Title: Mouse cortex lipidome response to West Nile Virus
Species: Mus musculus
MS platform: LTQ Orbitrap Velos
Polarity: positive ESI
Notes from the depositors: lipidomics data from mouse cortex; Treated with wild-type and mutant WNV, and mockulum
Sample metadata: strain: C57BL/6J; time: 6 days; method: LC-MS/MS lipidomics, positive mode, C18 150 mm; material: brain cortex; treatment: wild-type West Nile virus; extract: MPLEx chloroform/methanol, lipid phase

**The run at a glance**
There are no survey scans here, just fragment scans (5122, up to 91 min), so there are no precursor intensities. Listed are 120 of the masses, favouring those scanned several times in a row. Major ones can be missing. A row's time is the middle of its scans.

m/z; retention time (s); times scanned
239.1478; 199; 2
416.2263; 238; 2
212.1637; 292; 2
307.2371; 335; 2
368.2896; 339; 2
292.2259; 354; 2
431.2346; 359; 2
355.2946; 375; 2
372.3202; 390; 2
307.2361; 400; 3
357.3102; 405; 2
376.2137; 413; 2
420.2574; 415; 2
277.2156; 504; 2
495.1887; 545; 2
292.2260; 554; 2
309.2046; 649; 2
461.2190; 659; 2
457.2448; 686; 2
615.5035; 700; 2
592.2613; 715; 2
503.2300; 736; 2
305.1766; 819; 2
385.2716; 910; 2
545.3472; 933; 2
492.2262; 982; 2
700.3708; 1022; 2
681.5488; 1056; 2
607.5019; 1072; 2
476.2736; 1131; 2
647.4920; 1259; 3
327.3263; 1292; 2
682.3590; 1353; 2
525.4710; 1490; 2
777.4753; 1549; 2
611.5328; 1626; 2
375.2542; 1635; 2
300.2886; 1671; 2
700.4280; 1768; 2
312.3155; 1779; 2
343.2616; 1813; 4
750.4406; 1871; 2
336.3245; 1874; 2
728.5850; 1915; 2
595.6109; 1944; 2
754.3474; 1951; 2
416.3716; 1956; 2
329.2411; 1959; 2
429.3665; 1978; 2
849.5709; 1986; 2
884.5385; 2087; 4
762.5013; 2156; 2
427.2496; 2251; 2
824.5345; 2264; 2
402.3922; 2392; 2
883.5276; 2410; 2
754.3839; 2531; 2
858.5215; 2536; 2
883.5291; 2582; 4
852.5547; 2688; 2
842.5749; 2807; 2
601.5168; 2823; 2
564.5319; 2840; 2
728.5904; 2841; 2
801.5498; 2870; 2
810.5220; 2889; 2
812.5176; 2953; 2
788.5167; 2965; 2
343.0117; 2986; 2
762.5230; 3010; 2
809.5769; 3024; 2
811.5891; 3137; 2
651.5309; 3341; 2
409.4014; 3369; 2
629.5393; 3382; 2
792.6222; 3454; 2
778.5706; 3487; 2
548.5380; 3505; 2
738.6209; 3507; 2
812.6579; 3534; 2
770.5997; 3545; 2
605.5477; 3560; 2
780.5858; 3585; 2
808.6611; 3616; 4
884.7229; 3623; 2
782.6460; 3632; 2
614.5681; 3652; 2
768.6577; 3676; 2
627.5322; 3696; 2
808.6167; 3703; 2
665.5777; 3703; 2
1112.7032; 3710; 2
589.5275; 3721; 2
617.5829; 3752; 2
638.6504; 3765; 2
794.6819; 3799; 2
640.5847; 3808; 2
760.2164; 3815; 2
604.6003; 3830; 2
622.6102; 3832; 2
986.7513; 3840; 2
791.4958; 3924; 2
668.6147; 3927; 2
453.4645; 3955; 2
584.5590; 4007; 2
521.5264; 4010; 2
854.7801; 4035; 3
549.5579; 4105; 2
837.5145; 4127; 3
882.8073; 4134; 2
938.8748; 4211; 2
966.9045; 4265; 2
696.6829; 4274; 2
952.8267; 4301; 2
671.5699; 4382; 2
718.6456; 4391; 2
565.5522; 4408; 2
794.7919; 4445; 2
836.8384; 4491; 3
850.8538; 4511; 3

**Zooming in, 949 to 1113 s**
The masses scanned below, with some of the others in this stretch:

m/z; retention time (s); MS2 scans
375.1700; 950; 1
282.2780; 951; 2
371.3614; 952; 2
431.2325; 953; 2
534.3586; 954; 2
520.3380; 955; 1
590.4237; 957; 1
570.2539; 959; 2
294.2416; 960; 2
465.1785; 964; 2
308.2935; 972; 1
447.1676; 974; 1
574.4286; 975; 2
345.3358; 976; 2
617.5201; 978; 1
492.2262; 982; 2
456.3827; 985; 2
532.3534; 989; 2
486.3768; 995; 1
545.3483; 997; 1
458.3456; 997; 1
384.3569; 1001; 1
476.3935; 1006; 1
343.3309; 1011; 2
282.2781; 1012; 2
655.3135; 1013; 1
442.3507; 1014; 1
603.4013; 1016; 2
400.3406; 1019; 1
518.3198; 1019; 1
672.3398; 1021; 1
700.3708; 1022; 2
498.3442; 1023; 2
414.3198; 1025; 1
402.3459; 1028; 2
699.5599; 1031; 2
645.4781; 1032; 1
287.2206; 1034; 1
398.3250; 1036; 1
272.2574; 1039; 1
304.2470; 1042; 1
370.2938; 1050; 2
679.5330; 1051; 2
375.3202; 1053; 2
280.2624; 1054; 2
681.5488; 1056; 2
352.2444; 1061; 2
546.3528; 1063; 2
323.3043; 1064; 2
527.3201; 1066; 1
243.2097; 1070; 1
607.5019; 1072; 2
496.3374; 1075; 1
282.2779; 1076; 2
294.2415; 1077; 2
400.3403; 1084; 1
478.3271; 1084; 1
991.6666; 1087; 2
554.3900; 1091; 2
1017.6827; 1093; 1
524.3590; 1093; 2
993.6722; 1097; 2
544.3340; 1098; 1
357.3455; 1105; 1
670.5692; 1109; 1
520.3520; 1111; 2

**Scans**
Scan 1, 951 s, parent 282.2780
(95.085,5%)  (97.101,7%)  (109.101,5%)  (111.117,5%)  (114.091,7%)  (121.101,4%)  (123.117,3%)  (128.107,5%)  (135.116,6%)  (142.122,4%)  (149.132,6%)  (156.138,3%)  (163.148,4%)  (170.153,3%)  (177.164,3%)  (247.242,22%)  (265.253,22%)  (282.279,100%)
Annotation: Tentatively the lipid FA 18:1 amide (C18H35NO, [M+H]+).
Peaks: 282.279 C18H36NO+ (precursor) | 265.253 C18H33O+ (loss of NH3) | 247.242 C18H31+ (loss of H2O + NH3) | 170.153 C10H20NO+ | 156.138 C9H18NO+ | 149.132 C11H17+ | 142.122 C8H16NO+ | 135.116 C10H15+ | 128.107 C7H14NO+ | 123.117 C9H15+ | 121.101 C9H13+ | 114.091 C6H12NO+ | 111.117 C8H15+ | 109.101 C8H13+ | 97.101 C7H13+ | 95.085 C7H11+

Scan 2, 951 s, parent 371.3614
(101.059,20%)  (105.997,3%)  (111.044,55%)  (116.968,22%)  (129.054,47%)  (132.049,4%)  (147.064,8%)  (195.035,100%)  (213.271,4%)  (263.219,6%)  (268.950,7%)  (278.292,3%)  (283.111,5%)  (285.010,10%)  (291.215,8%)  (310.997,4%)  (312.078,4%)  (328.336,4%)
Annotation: By mass alone: 129.054 C6H9O3+, 111.044 C6H7O2+, 101.059 C5H9O2+.

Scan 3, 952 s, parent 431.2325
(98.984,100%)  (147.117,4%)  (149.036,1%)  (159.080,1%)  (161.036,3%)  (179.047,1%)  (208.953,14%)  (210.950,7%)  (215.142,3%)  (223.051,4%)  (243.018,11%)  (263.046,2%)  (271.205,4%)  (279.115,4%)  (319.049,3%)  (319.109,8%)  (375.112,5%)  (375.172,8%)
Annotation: Ranked ion formulas (unconfirmed): C25H36O4P+ 0.11.

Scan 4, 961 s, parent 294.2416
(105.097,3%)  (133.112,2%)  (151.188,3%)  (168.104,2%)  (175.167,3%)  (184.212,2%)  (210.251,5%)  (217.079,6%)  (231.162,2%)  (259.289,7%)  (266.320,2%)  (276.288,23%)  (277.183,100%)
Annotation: Ion formula C18H32NO2+; adduct and structure open. This scan alone may not settle the call. Some main peaks are unassigned, so the spectrum may be mixed.

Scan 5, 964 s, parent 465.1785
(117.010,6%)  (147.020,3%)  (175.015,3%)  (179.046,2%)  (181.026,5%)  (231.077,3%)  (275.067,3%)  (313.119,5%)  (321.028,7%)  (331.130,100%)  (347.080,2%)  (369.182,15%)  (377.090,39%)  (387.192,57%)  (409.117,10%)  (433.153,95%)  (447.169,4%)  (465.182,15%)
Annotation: Losses from the precursor: CH4O to 433.153, C4H8 to 409.117. Ranked ion formulas (unconfirmed): C20H35O8P2+ 0.55. If right, neutral C20H34O8P2, [M+H]+. If C20H35O8P2+: fragment formulas: 447.169 C20H33O7P2+, 433.153 C19H31O7P2+, 409.117 C16H27O8P2+, 377.090 C15H23O7P2+, 369.182 C19H30O5P+, 321.028 C11H15O7P2+, 313.119 C15H22O5P+, 181.026 C5H10O5P+.

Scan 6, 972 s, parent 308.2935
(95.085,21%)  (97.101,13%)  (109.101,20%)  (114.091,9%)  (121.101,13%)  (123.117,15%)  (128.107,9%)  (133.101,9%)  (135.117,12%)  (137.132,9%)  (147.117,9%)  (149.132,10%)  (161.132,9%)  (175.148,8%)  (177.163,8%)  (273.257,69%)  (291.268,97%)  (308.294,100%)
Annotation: Ion formula C20H38NO+; adduct and structure open.
Peaks: 308.294 C20H38NO+ (precursor) | 291.268 C20H35O+ (loss of NH3) | 273.257 C20H33+ (loss of H2O + NH3) | 177.163 C13H21+ | 161.132 C12H17+ | 149.132 C11H17+ | 147.117 C11H15+ | 137.132 C10H17+ | 135.117 C10H15+ | 133.101 C10H13+ | 128.107 C7H14NO+ | 123.117 C9H15+ | 121.101 C9H13+ | 114.091 C6H12NO+ | 109.101 C8H13+ | 97.101 C7H13+ | 95.085 C7H11+

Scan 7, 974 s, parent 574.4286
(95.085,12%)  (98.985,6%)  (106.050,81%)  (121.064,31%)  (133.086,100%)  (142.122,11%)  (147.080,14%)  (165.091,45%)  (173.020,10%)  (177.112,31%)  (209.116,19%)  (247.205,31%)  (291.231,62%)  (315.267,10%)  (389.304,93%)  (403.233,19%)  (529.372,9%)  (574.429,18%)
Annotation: Ion formula probably C31H60NO8+.
Peaks: 574.429 C31H60NO8+ (precursor) | 529.372 C29H53O8+ (loss of C2H7N) | 403.233 C20H35O8+ | 315.267 C22H35O+ | 291.231 C19H31O2+ | 247.205 C17H27O+ | 165.091 C10H13O2+ | 147.080 C10H11O+ | 121.064 C8H9O+ | 95.085 C7H11+

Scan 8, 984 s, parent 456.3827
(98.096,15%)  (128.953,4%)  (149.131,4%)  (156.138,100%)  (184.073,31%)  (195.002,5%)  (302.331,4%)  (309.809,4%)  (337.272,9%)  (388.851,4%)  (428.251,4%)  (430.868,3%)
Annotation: By mass alone: 156.138 C9H18NO+, 98.096 C6H12N+.

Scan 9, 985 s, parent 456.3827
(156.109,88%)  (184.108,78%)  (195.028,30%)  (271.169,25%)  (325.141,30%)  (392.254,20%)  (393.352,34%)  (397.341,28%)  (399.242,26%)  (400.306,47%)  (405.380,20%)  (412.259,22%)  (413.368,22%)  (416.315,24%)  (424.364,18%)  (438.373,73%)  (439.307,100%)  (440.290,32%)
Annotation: Ion formula probably C30H50NO2+. This scan alone may not settle the call. Some main peaks are unassigned, so the spectrum may be mixed.

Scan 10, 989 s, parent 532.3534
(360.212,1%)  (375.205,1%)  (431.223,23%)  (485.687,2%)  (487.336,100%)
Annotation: Ranked ion formulas (unconfirmed): C30H50N3O3S+ 0.15; C38H46NO+ 0.12.

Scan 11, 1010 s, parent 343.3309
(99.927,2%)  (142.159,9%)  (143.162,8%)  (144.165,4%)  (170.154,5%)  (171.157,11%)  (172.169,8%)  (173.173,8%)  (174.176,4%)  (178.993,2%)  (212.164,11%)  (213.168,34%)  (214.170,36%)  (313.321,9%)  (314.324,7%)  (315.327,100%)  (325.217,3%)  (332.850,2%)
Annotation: Ion formula probably C20H43N2O2+. This scan alone may not settle the call.

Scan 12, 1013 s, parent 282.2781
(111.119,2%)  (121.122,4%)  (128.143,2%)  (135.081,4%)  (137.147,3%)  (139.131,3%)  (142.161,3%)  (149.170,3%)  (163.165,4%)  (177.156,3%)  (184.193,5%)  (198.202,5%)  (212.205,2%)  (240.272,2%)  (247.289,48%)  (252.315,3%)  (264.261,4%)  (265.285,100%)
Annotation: Ion formula C18H36NO+; adduct and structure open. This scan alone may not settle the call. Some main peaks are unassigned, so the spectrum may be mixed.

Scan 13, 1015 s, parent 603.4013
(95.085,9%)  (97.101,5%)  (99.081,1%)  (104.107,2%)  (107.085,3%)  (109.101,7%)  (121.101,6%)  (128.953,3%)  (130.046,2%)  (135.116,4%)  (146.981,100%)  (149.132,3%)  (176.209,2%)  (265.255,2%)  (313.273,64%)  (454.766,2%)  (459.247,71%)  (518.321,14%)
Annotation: By mass alone: 121.101 C9H13+, 109.101 C8H13+, 97.101 C7H13+, 95.085 C7H11+.

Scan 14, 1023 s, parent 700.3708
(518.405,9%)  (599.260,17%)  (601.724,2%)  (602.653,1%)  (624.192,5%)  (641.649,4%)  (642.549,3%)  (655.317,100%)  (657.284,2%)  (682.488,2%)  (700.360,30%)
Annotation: Losses from the precursor: C2H7N to 655.317. Ranked ion formulas (unconfirmed): C31H58NO16+ 0.11.

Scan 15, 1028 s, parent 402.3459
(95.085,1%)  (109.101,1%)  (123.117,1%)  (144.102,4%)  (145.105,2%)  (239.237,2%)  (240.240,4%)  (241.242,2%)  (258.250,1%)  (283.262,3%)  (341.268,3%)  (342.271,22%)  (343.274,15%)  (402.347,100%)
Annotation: Losses from the precursor: C3H9N to 343.274. By mass alone: 144.102 C7H14NO2+.

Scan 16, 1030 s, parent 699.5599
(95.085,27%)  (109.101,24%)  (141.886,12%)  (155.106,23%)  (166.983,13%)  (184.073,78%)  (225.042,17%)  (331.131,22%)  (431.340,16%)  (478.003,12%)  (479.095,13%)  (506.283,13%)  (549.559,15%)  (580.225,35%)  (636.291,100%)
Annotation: By mass alone: 155.106 C9H15O2+, 109.101 C8H13+, 95.085 C7H11+.

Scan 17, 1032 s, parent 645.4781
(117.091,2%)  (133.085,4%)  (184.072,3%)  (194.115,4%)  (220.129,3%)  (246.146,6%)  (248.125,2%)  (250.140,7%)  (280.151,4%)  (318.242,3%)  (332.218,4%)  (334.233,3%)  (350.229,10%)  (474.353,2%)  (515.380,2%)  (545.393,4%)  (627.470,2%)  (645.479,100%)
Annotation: Losses from the precursor: H2O to 627.470. By mass alone: 117.091 C6H13O2+.

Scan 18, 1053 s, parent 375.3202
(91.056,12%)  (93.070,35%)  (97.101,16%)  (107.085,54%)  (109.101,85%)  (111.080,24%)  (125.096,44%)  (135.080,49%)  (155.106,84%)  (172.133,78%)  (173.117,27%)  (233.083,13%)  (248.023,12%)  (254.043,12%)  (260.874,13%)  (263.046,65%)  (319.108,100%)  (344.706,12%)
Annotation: By mass alone: 173.117 C9H17O3+, 172.133 C9H18NO2+, 135.080 C9H11O+, 125.096 C8H13O+, 109.101 C8H13+, 107.085 C8H11+, 97.101 C7H13+, 93.070 C7H9+.

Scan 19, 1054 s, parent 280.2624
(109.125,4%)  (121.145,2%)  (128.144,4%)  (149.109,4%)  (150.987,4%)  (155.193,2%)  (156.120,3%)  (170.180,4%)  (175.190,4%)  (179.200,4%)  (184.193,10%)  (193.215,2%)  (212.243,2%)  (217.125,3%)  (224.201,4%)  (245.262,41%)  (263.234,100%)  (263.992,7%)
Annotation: Ion formula C18H34NO+; adduct and structure open. This scan alone may not settle the call.

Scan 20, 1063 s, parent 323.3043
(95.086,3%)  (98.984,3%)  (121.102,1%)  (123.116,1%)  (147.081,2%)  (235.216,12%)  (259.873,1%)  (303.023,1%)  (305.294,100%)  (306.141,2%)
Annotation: C20H39N2O+; most likely C20H38N2O as [M+H]+. No structure assigned.
Peaks: 305.294 C20H37N2+ (loss of H2O) | 235.216 C15H27N2+ (loss of C5H12O)
Possible structures for C20H38N2O [M+H]+ (probability): 17-(4,5-dihydro-1H-imidazol-2-yl)heptadec-9-en-7-ol, CCCCCCC(O)CC=CCCCCCCCC1=NCCN1 (0.07) | 1-[2-[(E)-pentadec-9-enyl]-2,4-dihydroimidazol-3-yl]ethanol, CCCCCC=CCCCCCCCCC1N=CCN1C(C)O (0.03) | something else (0.90)

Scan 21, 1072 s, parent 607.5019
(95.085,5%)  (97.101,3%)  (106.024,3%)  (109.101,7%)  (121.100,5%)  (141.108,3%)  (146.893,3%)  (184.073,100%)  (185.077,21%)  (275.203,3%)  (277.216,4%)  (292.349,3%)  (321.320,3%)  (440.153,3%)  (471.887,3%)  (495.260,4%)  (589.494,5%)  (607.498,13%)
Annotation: By mass alone: 121.100 C9H13+, 109.101 C8H13+, 95.085 C7H11+.

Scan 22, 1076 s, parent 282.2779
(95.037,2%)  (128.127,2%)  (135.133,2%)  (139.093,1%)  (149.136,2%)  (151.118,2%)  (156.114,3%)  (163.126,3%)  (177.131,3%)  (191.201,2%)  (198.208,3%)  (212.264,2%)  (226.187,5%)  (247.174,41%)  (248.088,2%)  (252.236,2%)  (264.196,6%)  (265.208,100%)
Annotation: Ion formula probably C18H36NO+.

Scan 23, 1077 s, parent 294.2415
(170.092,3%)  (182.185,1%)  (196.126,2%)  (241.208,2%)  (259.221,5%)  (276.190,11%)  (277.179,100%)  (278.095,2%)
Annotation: Ion formula probably C18H32NO2+. Some main peaks are unassigned, so the spectrum may be mixed.

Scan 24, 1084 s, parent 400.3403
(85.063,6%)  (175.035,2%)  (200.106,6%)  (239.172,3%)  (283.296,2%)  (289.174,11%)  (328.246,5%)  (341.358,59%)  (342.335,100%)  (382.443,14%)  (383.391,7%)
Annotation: Ion formula C23H46NO4+; adduct and structure open.
Peaks: 342.335 C21H44NO2+ (loss of C2H2O2)

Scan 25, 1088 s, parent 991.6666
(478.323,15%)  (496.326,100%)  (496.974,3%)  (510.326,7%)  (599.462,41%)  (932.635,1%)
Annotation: Ion formula C48H101N2O14P2+; adduct and structure open. This scan alone may not settle the call.

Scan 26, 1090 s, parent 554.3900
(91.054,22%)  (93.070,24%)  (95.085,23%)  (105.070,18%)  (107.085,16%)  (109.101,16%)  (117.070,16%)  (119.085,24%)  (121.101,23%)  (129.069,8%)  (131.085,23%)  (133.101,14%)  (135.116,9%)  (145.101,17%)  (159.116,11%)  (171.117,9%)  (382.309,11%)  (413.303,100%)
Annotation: By mass alone: 171.117 C13H15+, 159.116 C12H15+, 145.101 C11H13+, 135.116 C10H15+, 133.101 C10H13+, 131.085 C10H11+, 129.069 C10H9+, 121.101 C9H13+, 119.085 C9H11+, 117.070 C9H9+, 109.101 C8H13+, 107.085 C8H11+, 105.070 C8H9+, 95.085 C7H11+, 93.070 C7H9+, 91.054 C7H7+.

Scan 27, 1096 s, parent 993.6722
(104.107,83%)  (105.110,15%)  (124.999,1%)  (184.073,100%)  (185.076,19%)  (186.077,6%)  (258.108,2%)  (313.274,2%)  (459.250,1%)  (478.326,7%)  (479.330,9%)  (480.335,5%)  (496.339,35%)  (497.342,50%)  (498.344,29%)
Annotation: Ion formula probably C48H101N2O14P2+. The selected precursor is its M+2 isotope peak.

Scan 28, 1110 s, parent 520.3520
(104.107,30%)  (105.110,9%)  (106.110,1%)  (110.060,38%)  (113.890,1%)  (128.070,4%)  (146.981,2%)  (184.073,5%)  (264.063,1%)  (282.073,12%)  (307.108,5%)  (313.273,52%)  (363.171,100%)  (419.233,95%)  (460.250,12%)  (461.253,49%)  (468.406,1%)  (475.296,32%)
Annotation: Ion formula probably C30H51NO4P+.
Peaks: 475.296 C28H44O4P+ (loss of C2H7N) | 419.233 C24H36O4P+ | 363.171 C20H28O4P+ | 307.108 C16H20O4P+ | 184.073 C5H15NO4P+

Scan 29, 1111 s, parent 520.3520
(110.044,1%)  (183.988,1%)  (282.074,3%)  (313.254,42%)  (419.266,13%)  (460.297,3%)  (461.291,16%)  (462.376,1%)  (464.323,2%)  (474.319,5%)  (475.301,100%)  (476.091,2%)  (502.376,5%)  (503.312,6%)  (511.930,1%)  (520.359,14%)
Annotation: Ion formula probably C30H51NO4P+. This scan alone may not settle the call.

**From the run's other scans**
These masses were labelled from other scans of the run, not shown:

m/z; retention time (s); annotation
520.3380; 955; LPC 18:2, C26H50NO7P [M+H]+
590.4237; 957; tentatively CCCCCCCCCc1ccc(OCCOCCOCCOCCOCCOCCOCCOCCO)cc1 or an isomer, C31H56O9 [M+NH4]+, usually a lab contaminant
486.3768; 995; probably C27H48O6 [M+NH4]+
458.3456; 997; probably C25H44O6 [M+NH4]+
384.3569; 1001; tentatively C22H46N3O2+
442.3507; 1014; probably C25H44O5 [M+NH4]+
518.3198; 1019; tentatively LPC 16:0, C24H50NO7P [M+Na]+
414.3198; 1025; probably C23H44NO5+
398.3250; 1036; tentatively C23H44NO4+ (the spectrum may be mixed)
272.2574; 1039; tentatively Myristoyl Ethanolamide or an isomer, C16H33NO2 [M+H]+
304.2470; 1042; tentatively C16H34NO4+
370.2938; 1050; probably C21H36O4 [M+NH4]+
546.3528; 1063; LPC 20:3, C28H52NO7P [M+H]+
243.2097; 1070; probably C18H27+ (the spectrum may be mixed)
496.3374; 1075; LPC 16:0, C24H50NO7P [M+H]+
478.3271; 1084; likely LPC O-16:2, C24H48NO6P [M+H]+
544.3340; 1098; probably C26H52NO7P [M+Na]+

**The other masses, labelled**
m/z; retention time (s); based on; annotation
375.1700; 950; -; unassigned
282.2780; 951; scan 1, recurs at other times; tentatively FA 18:1 amide, C18H35NO [M+H]+, usually a lab contaminant (perhaps background, or a peak's tail)
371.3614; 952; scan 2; unassigned
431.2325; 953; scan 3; unassigned
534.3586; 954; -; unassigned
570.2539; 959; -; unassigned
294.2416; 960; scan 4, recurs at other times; probably C18H32NO2+ (the spectrum may be mixed) (perhaps background, or a peak's tail)
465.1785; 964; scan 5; unassigned
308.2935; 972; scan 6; C20H38NO+
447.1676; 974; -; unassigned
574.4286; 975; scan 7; tentatively C31H60NO8+
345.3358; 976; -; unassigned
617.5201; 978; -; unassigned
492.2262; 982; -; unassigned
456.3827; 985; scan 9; tentatively C30H50NO2+ (the spectrum may be mixed)
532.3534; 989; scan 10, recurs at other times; unassigned (perhaps background, or a peak's tail)
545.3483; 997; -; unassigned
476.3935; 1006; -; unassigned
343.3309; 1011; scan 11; tentatively C20H43N2O2+
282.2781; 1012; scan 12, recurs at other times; probably C18H36NO+ (the spectrum may be mixed) (perhaps background, or a peak's tail)
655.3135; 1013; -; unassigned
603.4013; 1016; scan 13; unassigned
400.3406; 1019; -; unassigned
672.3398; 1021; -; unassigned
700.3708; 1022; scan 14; unassigned
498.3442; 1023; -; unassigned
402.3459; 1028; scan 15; unassigned
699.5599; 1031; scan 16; unassigned
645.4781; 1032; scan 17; unassigned
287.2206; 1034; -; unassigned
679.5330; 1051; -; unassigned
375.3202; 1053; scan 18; unassigned
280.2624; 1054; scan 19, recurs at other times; probably C18H34NO+ (perhaps background, or a peak's tail)
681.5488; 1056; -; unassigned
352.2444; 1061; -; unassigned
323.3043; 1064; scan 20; probably C20H38N2O [M+H]+
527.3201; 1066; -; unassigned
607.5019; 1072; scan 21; unassigned
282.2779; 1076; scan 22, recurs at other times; tentatively C18H36NO+ (perhaps background, or a peak's tail)
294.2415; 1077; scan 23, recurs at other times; tentatively C18H32NO2+ (the spectrum may be mixed) (perhaps background, or a peak's tail)
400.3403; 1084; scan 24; C23H46NO4+
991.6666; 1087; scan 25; probably C48H101N2O14P2+
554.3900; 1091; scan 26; unassigned
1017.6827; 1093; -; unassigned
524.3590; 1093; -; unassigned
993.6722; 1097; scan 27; perhaps an isotope peak of C48H101N2O14P2+
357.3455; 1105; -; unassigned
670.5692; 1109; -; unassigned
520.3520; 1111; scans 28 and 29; tentatively C30H51NO4P+